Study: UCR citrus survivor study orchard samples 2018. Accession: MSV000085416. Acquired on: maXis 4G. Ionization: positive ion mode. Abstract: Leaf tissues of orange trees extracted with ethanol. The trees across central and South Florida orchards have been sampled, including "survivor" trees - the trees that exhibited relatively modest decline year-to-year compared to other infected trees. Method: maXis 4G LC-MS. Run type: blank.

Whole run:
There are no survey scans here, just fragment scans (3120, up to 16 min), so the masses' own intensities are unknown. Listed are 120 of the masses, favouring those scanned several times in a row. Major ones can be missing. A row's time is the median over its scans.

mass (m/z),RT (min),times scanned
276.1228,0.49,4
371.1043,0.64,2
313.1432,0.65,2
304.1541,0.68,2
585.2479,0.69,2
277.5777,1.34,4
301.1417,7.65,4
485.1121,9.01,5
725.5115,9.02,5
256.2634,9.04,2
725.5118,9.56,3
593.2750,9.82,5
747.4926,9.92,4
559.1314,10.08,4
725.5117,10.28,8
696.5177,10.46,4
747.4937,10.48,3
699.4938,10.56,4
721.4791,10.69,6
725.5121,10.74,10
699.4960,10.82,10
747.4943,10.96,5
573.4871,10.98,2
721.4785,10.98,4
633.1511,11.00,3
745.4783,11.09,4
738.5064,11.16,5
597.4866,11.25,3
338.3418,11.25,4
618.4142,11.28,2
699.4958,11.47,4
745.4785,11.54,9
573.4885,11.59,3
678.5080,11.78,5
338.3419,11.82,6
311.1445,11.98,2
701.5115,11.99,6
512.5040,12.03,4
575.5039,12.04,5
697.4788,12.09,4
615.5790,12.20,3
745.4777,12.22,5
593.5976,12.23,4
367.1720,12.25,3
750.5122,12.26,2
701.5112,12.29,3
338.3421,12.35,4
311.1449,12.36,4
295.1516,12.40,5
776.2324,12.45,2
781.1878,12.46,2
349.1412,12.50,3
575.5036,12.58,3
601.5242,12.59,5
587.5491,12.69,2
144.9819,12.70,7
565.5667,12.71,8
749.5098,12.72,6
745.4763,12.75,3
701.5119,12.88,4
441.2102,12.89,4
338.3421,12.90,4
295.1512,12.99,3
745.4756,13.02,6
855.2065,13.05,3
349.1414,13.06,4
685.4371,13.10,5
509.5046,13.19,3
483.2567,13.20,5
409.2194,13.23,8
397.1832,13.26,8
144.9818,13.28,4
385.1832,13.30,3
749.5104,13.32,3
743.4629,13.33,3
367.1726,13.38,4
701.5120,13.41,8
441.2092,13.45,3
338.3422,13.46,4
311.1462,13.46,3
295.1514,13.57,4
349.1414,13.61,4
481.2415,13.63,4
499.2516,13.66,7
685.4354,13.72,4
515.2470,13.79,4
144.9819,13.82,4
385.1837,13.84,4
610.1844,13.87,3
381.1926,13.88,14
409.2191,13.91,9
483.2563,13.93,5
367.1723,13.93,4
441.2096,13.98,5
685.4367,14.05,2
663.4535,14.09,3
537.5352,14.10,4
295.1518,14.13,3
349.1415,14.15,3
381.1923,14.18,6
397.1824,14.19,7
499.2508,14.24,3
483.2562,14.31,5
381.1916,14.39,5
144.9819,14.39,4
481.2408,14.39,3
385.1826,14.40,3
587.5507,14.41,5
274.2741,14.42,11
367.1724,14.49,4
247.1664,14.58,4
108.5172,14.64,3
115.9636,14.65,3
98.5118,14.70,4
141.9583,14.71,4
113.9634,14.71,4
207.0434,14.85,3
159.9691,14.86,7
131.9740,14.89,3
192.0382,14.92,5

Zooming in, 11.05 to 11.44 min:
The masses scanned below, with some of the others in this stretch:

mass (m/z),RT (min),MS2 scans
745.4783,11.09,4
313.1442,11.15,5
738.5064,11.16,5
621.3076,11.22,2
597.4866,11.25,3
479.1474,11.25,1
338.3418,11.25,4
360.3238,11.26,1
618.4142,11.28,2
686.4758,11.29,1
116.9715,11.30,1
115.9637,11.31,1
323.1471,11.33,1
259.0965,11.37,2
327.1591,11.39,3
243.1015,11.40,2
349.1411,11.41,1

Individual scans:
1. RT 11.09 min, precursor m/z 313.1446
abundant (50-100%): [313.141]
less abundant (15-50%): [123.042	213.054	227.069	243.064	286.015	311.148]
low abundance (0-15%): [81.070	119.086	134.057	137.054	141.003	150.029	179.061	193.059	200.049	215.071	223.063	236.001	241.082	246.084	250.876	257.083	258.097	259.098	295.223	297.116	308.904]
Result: Losses from the precursor: C4H8 to 257.083. Fragments with one fitting formula: 150.029 C6H4N3O2+, 119.086 C9H11+, 81.070 C6H9+. Formula: undetermined. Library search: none.

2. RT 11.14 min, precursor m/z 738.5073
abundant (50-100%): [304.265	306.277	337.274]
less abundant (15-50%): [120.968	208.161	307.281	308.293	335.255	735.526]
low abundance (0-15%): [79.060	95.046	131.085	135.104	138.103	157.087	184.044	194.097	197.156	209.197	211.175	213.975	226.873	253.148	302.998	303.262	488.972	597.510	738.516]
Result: Tentative composition C41H73NO8P+.

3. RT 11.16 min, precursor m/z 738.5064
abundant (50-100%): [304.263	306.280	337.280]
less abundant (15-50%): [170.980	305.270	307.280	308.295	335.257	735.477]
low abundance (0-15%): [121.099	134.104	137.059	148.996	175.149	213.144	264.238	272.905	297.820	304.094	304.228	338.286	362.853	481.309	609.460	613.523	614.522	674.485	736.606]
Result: Composition C41H73NO8P+; not identified further. Estimated probability 0.94. Likely class: Glycerophospholipids.
Peak formulas, by exact mass:
  481.309 = C27H46O5P+
  335.257 = C21H35O3+
  308.295 = C20H38NO+
  306.280 = C20H36NO+
  305.270 = C20H35NO+•
  304.263 = C20H34NO+
  304.228 = C19H30NO2+
  304.094 = C12H19NO6P+

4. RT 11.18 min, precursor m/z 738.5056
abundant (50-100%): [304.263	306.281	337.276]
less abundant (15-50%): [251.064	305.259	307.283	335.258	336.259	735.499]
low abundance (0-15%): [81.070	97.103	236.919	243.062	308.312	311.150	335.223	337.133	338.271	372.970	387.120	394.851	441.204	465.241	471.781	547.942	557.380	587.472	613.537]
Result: Likely formula C41H72NO8P ([M+H]+, ion C41H73NO8P+). Estimated probability 0.74. Likely class: Glycerophospholipids.
Peak formulas, by exact mass:
  465.241 = C25H38O6P+
  441.204 = C22H34O7P+
  387.120 = C17H24O8P+
  337.276 = C24H35N+•
  335.258 = C21H35O3+
  335.223 = C20H31O4+
  306.281 = C20H36NO+
  304.263 = C20H34NO+
  243.062 = C7H16O7P+
  81.070 = C6H9+
Candidates for C41H72NO8P [M+H]+, with the chance of each:
  CCCCCC=CCC=CCC=CCCCCC(=O)OCC(O)COP(=O)(O)OCCNC(=O)CCCCCCCC=CCC=CCCCCC 0.10
  LNAPE 36:5|LNAPE 18:2/N-18:3, CCC=CCC=CCC=CCCCCCCCC(=O)NCCOP(=O)(O)OCC(O)COC(=O)CCCCCCCC=CCC=CCCCCC 0.08
  CCC=CCC=CCC=CCCCCCCCC(=O)OCC(O)COP(=O)(O)OCCNC(=O)CCCCCCCC=CCC=CCCCCC 0.08
  CCCCCC=CCC=CCC=CCCCCC(=O)NCCOP(=O)(O)OCC(O)COC(=O)CCCCCCCC=CCC=CCCCCC 0.07
  CCCCCC=CCC=CCC=CCCCCC(=O)NCCOP(=O)(O)OCC(O)COC(=O)CCCCCCCC=CC=CCCCCCC 0.07
  something else 0.60

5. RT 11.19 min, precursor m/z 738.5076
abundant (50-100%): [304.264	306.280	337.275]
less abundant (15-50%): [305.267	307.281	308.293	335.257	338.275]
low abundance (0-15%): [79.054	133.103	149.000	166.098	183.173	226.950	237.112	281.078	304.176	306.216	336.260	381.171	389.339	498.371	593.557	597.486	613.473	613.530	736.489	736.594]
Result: Likely LNAPE 36:5|LNAPE 18:2/N-18:3, CCC=CCC=CCC=CCCCCCCCC(=O)NCCOP(=O)(O)OCC(O)COC(=O)CCCCCCCC=CCC=CCCCCC or a close isomer (C41H72NO8P, [M+H]+). Estimated probability 0.74. Likely class: Glycerophospholipids.
Peak formulas, by exact mass:
  613.473 = C39H66O3P+
  498.371 = C28H53NO4P+
  337.275 = C21H37O3+
  335.257 = C21H35O3+
  306.280 = C20H36NO+
  304.264 = C20H34NO+
  281.078 = C10H18O7P+
  237.112 = C13H17O4+
  149.000 = C4H6O4P+
  79.054 = C6H7+
Candidates for C41H72NO8P [M+H]+, with the chance of each:
  LNAPE 36:5|LNAPE 18:2/N-18:3, CCC=CCC=CCC=CCCCCCCCC(=O)NCCOP(=O)(O)OCC(O)COC(=O)CCCCCCCC=CCC=CCCCCC 0.06
  CCCCCC=CCC=CCC=CCCCCC(=O)OCC(O)COP(=O)(O)OCCNC(=O)CCCCCCCC=CCC=CCCCCC 0.06
  CCCCCC=CCC=CCC=CCCCCC(=O)NCCOP(=O)(O)OCC(O)COC(=O)CCCCCCCC=CCC=CCCCCC 0.05
  CCC=CCC=CCC=CCCCCCCCC(=O)OCC(O)COP(=O)(O)OCCNC(=O)CCCCCCCC=CCC=CCCCCC 0.04
  CCC=CCC=CCC=CCCCCCCCC(=O)NCCOP(=O)(O)OCC(O)COC(=O)CCCCCCCC=CC=CCCCCCC 0.04
  something else 0.75

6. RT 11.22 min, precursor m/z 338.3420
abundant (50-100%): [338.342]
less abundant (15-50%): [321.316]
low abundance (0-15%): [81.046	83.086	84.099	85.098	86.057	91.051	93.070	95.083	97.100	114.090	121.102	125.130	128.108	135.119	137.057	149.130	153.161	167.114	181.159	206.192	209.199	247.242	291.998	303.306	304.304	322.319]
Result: A weak lead: FA 22:1 amide, C22H43NO, [M+H]+.

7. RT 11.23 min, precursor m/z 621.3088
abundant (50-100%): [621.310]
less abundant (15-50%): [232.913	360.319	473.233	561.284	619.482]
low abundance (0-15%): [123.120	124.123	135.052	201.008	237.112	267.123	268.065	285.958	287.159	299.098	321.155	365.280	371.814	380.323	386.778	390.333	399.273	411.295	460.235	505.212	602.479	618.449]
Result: Tentative composition C37H41N4O5+. A better scan would help confirm this.

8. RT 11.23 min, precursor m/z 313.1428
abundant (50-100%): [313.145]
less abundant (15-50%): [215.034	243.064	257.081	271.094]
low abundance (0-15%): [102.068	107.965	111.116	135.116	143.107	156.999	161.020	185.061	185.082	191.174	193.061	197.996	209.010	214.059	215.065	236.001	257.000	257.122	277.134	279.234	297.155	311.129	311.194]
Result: Likely formula C19H20O4 ([M+H]+, ion C19H21O4+).

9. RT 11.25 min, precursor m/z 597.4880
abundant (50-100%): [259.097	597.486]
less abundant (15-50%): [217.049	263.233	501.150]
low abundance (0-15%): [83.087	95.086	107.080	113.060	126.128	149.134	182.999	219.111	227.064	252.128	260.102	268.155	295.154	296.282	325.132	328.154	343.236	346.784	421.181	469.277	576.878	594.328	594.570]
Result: Fragments with one fitting formula: 126.128 C8H16N+, 113.060 C6H9O2+, 95.086 C7H11+. Formula: undetermined. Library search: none.

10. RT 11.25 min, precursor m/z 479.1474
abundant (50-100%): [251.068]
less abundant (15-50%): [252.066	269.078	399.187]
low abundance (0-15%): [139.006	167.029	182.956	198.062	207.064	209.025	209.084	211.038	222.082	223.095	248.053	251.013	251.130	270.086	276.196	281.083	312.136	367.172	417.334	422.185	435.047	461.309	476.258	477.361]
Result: Composition C28H24NaO6+; not identified further. A better scan would help confirm this. Estimated probability 0.95.
Peak formulas, by exact mass:
  270.086 = C14H15NaO4+•
  269.078 = C14H14NaO4+
  251.068 = C14H12NaO3+
  211.038 = C13H7O3+
  207.064 = C11H11O4+

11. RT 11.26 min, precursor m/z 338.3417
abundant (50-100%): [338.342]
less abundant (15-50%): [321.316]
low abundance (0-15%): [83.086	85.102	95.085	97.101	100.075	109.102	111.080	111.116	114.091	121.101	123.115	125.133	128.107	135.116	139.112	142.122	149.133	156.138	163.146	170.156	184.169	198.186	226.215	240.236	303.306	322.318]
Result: A weak lead: FA 22:1 amide, C22H43NO, [M+H]+. Estimated probability 0.51.
Peak formulas, by exact mass:
  338.342 = C22H44NO+ precursor
  321.316 = C22H41O+ loss of NH3
  226.215 = C14H28NO+
  198.186 = C12H24NO+
  184.169 = C11H22NO+
  156.138 = C9H18NO+
  149.133 = C11H17+
  142.122 = C8H16NO+
  139.112 = C9H15O+
  135.116 = C10H15+
  128.107 = C7H14NO+
  125.133 = C9H17+
  121.101 = C9H13+
  114.091 = C6H12NO+
  111.116 = C8H15+
  111.080 = C7H11O+
  100.075 = C5H10NO+
  97.101 = C7H13+
  95.085 = C7H11+
  85.102 = C6H13+
  83.086 = C6H11+

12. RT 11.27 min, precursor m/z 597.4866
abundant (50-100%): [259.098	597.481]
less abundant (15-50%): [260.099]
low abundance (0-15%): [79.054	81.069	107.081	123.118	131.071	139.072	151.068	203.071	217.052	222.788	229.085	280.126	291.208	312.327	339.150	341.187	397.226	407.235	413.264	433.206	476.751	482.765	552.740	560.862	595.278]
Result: Fragments with one fitting formula: 107.081 C3H11N2O2+, 79.054 C6H7+. Formula: undetermined. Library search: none.

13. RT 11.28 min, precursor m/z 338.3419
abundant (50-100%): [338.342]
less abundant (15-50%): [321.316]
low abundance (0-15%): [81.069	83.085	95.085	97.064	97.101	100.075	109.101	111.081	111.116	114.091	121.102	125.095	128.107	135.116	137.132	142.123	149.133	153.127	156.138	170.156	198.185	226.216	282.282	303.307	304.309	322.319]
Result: A weak lead: FA 22:1 amide, C22H43NO, [M+H]+. Estimated probability 0.50.
Peak formulas, by exact mass:
  338.342 = C22H44NO+ precursor
  321.316 = C22H41O+ loss of NH3
  226.216 = C14H28NO+
  198.185 = C12H24NO+
  156.138 = C9H18NO+
  153.127 = C10H17O+
  149.133 = C11H17+
  142.123 = C8H16NO+
  137.132 = C10H17+
  135.116 = C10H15+
  128.107 = C7H14NO+
  125.095 = C8H13O+
  121.102 = C9H13+
  114.091 = C6H12NO+
  111.116 = C8H15+
  111.081 = C7H11O+
  109.101 = C8H13+
  100.075 = C5H10NO+
  97.101 = C7H13+
  97.064 = C6H9O+
  95.085 = C7H11+
  83.085 = C6H11+

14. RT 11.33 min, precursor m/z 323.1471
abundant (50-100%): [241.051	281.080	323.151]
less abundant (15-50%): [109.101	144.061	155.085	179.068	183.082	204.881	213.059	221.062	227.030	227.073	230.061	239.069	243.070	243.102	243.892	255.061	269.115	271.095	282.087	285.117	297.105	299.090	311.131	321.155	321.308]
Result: Losses from the precursor: 3 H2O to 269.115. Fragments with one fitting formula: 155.085 C12H11+, 109.101 C8H13+. Formula: undetermined. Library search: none.

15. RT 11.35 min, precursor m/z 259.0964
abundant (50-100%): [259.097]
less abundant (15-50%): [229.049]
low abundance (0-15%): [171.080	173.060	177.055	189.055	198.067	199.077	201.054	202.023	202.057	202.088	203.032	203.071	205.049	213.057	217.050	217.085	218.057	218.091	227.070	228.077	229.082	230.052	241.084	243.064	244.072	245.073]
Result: Composition C15H15O4+; not identified further. Estimated probability 1.00. Likely class: Coumarins and derivatives.
Peak formulas, by exact mass:
  259.097 = C15H15O4+ precursor
  244.072 = C14H12O4+•
  243.064 = C14H11O4+ loss of CH4
  229.049 = C13H9O4+ loss of C2H6
  227.070 = C14H11O3+ loss of CH4O
  217.050 = C12H9O4+ loss of C3H6
  205.049 = C11H9O4+ loss of C4H6
  201.054 = C12H9O3+ loss of C3H6O
  189.055 = C11H9O3+ loss of C4H6O
  177.055 = C10H9O3+ loss of C5H6O
  173.060 = C11H9O2+ loss of C4H6O2
  171.080 = C12H11O+ loss of C3H4O3

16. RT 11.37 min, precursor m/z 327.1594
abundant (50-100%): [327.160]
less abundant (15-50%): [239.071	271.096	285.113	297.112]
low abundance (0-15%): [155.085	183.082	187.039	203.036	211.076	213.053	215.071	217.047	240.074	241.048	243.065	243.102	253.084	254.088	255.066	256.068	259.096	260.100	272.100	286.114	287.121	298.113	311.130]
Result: Likely formula C20H22O4 ([M+H]+, ion C20H23O4+). Estimated probability 0.98.
Peak formulas, by exact mass:
  327.160 = C20H23O4+ precursor
  297.112 = C18H17O4+ loss of C2H6
  285.113 = C17H17O4+ loss of C3H6
  271.096 = C16H15O4+ loss of C4H8
  259.096 = C15H15O4+ loss of C5H8
  253.084 = C16H13O3+ loss of C4H10O
  243.102 = C15H15O3+ loss of C5H8O
  243.065 = C14H11O4+ loss of C6H12
  241.048 = C14H9O4+ loss of C6H14
  239.071 = C15H11O3+ loss of C5H12O
  215.071 = C13H11O3+
  213.053 = C13H9O3+
  211.076 = C14H11O2+
  187.039 = C11H7O3+
  155.085 = C12H11+
Candidates for C20H22O4 [M+H]+, with the chance of each:
  Dentatin, C=CC(C)(C)c1c2c(c(OC)c3ccc(=O)oc13)C=CC(C)(C)O2 0.29
  C=CC(C)(C)c1c(OC)c2c(c3ccc(=O)oc13)OC(C)(C)C=C2 0.17
  something else 0.54

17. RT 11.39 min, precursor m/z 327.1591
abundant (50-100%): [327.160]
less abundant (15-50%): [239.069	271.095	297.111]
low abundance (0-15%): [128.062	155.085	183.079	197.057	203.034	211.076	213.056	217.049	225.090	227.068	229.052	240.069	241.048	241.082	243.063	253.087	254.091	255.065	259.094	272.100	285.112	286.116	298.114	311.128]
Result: Likely formula C20H22O4 ([M+H]+, ion C20H23O4+). Estimated probability 0.98.
Peak formulas, by exact mass:
  327.160 = C20H23O4+ precursor
  311.128 = C19H19O4+ loss of CH4
  297.111 = C18H17O4+ loss of C2H6
  285.112 = C17H17O4+ loss of C3H6
  271.095 = C16H15O4+ loss of C4H8
  255.065 = C15H11O4+ loss of C5H12
  253.087 = C16H13O3+ loss of C4H10O
  225.090 = C15H13O2+
  217.049 = C12H9O4+
  213.056 = C13H9O3+
  211.076 = C14H11O2+
  203.034 = C11H7O4+
  155.085 = C12H11+
  128.062 = C10H8+•
Candidates for C20H22O4 [M+H]+, with the chance of each:
  Dentatin, C=CC(C)(C)c1c2c(c(OC)c3ccc(=O)oc13)C=CC(C)(C)O2 0.29
  C=CC(C)(C)c1c(OC)c2c(c3ccc(=O)oc13)OC(C)(C)C=C2 0.17
  something else 0.54

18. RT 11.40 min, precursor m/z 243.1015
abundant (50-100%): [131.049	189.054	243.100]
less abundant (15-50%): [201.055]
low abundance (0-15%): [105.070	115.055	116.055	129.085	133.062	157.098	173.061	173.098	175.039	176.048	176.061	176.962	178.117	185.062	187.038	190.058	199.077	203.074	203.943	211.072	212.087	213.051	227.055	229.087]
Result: Composition C15H15O3+; not identified further. A better scan would help confirm this. Estimated probability 0.98.
Peak formulas, by exact mass:
  243.100 = C15H15O3+ precursor
  201.055 = C12H9O3+ loss of C3H6
  189.054 = C11H9O3+ loss of C4H6
  187.038 = C11H7O3+ loss of C4H8
  175.039 = C10H7O3+ loss of C5H8
  131.049 = C9H7O+
  115.055 = C9H7+
  105.070 = C8H9+
Candidates for C15H16O4 [M+H-H2O]+, with the chance of each:
  Auraptenol, C=C(C)C(O)Cc1c(OC)ccc2ccc(=O)oc12 0.13
  Micromarin F, COc1ccc2ccc(=O)oc2c1CC=C(C)CO 0.05
  something else 0.82

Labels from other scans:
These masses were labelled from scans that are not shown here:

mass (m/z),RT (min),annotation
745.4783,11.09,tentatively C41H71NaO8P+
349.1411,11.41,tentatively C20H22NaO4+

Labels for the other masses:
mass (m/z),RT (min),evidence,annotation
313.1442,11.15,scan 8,probably C19H20O4 [M+H]+
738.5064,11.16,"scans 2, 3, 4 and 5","likely LNAPE 36:5|LNAPE 18:2/N-18:3 or an isomer, C41H72NO8P [M+H]+"
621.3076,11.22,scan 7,tentatively C37H41N4O5+
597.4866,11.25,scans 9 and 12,unlabelled
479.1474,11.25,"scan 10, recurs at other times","probably C28H24NaO6+ (perhaps background, or a peak's tail)"
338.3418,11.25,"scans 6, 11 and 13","tentatively FA 22:1 amide, C22H43NO [M+H]+, usually a lab contaminant"
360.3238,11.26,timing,"probably [M+Na]+ of the molecule that gives 338.3418 (tentatively FA 22:1 amide), usually a lab contaminant"
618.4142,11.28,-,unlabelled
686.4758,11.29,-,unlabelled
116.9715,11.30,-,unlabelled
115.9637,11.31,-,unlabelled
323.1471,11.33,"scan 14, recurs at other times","unlabelled (perhaps background, or a peak's tail)"
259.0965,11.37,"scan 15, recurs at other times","C15H15O4+ (perhaps background, or a peak's tail)"
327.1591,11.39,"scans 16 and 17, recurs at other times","probably C20H22O4 [M+H]+ (perhaps background, or a peak's tail)"
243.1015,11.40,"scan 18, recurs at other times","probably C15H15O3+ (perhaps background, or a peak's tail)"

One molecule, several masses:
- At 11.25 min, 2 masses probably come from one molecule, tentatively FA 22:1 amide (C22H43NO), usually a lab contaminant: 338.3418 [M+H]+ and 360.3238 [M+Na]+.